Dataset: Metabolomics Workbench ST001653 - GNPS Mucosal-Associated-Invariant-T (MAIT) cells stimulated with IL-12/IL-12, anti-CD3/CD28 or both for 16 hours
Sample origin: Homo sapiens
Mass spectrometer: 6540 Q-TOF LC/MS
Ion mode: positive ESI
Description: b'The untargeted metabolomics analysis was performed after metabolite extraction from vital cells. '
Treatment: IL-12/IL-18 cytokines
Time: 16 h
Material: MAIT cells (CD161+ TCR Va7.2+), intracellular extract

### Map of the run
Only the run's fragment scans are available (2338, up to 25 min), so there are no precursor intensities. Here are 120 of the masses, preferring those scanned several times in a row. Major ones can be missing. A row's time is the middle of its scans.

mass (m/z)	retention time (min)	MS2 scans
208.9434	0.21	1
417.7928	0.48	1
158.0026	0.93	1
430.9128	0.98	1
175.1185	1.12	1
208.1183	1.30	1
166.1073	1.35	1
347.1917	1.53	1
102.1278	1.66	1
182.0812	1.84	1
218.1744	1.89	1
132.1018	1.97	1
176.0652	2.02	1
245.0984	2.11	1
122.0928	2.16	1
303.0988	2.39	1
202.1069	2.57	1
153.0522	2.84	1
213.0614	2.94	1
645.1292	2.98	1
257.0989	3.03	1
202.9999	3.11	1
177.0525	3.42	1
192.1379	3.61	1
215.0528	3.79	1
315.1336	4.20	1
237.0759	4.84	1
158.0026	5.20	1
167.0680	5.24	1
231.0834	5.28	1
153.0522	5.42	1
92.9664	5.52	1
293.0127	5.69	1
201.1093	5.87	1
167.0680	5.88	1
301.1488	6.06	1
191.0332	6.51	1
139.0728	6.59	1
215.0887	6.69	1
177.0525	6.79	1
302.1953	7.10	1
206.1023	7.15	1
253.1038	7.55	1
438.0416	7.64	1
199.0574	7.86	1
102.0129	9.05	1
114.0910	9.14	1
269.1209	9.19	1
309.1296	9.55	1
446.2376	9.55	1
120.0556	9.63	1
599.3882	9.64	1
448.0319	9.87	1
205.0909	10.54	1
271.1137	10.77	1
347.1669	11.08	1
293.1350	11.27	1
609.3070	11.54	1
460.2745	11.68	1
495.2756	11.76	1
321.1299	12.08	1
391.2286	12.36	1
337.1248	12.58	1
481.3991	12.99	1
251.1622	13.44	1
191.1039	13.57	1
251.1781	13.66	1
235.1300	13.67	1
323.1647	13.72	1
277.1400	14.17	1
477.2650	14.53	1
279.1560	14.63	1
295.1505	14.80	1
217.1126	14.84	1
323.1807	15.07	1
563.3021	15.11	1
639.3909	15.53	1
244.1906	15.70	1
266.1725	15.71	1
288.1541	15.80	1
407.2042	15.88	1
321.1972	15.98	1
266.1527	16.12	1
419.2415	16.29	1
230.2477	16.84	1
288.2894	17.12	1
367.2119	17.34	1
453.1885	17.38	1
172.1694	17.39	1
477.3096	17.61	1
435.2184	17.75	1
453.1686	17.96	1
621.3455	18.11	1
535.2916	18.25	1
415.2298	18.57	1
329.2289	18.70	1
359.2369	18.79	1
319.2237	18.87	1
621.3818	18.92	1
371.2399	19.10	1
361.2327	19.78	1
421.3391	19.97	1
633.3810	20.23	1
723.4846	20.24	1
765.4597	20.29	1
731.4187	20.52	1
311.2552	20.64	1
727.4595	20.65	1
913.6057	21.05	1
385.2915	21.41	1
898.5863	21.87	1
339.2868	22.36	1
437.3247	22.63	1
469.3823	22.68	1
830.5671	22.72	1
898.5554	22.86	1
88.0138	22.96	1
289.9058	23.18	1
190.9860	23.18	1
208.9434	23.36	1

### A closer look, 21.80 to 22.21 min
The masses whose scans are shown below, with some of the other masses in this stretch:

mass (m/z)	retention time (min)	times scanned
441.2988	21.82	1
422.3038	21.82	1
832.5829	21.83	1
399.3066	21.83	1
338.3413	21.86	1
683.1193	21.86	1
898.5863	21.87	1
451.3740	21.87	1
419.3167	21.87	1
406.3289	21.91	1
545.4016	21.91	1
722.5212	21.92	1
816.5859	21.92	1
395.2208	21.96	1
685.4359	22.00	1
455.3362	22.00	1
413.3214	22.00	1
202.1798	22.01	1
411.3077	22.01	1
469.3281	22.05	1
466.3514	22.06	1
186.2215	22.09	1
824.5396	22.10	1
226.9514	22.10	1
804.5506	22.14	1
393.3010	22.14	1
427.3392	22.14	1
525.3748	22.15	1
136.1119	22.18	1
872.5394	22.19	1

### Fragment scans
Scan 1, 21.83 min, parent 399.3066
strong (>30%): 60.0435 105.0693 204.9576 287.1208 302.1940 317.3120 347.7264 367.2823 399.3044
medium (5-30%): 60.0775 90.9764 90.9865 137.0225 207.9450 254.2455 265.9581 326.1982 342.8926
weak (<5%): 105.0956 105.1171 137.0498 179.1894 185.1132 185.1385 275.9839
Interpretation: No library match. No confident formula.

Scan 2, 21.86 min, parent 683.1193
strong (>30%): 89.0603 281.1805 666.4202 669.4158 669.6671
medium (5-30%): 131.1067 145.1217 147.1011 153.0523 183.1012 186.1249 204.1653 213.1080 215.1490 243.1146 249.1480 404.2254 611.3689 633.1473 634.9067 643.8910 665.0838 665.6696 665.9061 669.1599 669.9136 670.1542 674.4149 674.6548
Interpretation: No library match. No confident formula.

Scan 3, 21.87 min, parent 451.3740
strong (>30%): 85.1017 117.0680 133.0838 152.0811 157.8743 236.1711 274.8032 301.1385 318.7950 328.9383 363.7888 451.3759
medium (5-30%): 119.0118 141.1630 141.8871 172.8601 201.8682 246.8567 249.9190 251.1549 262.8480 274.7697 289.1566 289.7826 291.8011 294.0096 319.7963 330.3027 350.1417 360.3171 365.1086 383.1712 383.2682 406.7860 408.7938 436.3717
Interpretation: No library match. No confident formula.

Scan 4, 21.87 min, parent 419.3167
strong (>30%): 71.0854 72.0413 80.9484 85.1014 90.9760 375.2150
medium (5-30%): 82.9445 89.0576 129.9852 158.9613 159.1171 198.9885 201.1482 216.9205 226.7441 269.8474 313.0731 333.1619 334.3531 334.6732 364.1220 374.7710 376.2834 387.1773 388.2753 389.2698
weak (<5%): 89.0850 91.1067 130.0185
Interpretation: Ion formula probably C26H43O4+. This scan alone may not settle the call. Much of the strong signal is not assigned to this ion.

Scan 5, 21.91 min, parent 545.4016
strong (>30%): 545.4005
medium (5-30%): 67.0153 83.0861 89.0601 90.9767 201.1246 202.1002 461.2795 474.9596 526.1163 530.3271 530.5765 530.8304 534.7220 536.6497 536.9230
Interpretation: Ion formula probably C28H58NaO8+. Another ion of the same compound would help confirm this.

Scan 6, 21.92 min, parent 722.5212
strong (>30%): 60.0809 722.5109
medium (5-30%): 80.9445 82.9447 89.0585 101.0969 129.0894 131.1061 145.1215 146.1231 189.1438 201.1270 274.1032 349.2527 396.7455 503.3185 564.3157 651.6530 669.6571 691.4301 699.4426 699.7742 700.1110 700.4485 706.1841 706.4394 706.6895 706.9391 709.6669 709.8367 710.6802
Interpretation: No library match. No confident formula.

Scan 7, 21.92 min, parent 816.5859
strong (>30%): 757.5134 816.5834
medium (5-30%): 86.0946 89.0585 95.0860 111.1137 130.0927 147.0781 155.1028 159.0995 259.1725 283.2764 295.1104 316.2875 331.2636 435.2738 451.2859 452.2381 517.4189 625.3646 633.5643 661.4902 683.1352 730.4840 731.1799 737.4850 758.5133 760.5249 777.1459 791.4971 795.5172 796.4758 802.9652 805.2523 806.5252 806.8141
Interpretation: Ion formula probably C46H84NNaO7P+. Another ion of the same compound would help confirm this.

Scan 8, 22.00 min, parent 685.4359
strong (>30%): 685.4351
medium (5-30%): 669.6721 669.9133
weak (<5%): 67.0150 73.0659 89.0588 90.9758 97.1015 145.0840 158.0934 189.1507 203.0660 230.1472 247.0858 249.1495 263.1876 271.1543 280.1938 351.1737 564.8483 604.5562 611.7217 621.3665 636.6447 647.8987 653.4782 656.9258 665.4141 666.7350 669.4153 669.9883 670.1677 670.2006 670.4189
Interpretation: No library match. No confident formula.

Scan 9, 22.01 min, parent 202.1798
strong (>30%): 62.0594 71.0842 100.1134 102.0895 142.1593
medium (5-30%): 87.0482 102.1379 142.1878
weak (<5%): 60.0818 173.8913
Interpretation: The ion is C11H24NO2+. This scan alone may not settle the call.

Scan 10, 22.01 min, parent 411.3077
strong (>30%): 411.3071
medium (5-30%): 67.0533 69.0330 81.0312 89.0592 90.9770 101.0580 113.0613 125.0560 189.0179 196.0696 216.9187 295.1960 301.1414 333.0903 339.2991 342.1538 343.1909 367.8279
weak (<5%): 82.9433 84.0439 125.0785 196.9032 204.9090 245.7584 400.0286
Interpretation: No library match. No confident formula.

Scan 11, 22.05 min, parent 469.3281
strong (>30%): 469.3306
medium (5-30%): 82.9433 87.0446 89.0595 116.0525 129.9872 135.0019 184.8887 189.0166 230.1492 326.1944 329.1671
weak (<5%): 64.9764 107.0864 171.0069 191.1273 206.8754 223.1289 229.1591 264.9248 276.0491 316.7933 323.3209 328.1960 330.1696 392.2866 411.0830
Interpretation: Assigned product ions: 229.1591 C16H21O+, 223.1289 C11H20NaO3+, 189.0166 C8H6NaO4+, 87.0446 C4H7O2+. Ion formula probably C28H46NaO4+.

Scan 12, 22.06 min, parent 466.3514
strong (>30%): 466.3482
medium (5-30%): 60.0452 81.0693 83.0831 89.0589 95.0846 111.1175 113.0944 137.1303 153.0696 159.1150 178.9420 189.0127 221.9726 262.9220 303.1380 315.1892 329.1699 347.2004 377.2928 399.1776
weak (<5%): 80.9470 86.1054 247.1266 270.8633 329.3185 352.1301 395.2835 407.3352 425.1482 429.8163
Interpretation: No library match. No confident formula.

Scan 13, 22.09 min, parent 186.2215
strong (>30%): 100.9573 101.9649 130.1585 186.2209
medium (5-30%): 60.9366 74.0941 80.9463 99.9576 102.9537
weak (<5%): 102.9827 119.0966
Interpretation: The ion is C12H28N+. This scan alone may not settle the call.

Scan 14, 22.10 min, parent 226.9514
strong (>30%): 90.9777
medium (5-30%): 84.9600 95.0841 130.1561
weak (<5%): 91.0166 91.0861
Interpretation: Reads as salt cluster ion. Estimated probability 0.80.

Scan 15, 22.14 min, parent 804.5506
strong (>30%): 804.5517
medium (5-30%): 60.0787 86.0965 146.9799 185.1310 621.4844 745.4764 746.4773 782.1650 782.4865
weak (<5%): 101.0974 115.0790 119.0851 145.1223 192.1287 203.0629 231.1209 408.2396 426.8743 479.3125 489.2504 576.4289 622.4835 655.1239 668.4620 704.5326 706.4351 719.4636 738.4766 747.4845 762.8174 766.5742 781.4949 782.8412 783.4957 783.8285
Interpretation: Fragment formulas: 745.4764 C41H71NaO8P+, 231.1209 C9H20NaO5+, 86.0965 C5H12N+. The ion is C44H80NNaO8P+.

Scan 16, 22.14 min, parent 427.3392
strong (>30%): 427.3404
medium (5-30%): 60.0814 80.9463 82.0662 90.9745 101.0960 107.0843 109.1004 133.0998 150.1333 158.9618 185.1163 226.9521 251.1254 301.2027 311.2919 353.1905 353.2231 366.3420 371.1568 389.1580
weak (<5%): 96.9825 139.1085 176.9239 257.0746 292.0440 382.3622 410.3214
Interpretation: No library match. No confident formula.

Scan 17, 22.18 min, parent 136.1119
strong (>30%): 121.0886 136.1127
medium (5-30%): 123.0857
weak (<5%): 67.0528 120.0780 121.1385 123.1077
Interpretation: The ion is C9H14N+. This scan alone may not settle the call. Estimated probability 0.98.
Candidates, with the chance of each: Trimethylphenylammonium, C[N+](C)(C)c1ccccc1 as [M]+: 0.26; N,N,4-trimethylaniline, Cc1ccc(N(C)C)cc1 as [M+H]+: 0.04; other: 0.70

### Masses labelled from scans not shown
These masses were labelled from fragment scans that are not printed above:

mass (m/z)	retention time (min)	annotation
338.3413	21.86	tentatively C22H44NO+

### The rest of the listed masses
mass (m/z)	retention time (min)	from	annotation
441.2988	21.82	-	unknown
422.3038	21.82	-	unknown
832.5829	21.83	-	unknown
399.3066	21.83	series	probably an ethoxylated polymer, one of a series with steps of C2H4O
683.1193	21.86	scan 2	unknown
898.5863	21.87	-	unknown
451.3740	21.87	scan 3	unknown
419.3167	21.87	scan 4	tentatively C26H43O4+ (the spectrum may be mixed)
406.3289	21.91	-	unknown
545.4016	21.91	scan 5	tentatively C28H58NaO8+
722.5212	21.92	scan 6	unknown
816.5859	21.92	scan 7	tentatively C46H84NNaO7P+
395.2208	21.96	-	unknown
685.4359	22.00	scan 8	unknown
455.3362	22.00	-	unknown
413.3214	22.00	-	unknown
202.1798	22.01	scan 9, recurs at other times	probably C11H24NO2+ (perhaps background, or a peak's tail)
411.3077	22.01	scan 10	unknown
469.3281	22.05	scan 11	tentatively C28H46NaO4+
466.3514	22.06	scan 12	unknown
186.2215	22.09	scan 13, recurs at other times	probably C12H28N+ (perhaps background, or a peak's tail)
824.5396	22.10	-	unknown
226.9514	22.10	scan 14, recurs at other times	probably a salt cluster ion (perhaps background, or a peak's tail)
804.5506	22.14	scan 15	probably C44H80NNaO8P+
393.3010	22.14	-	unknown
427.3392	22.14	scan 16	unknown
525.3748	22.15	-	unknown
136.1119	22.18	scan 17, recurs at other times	probably C9H14N+ (perhaps background, or a peak's tail)
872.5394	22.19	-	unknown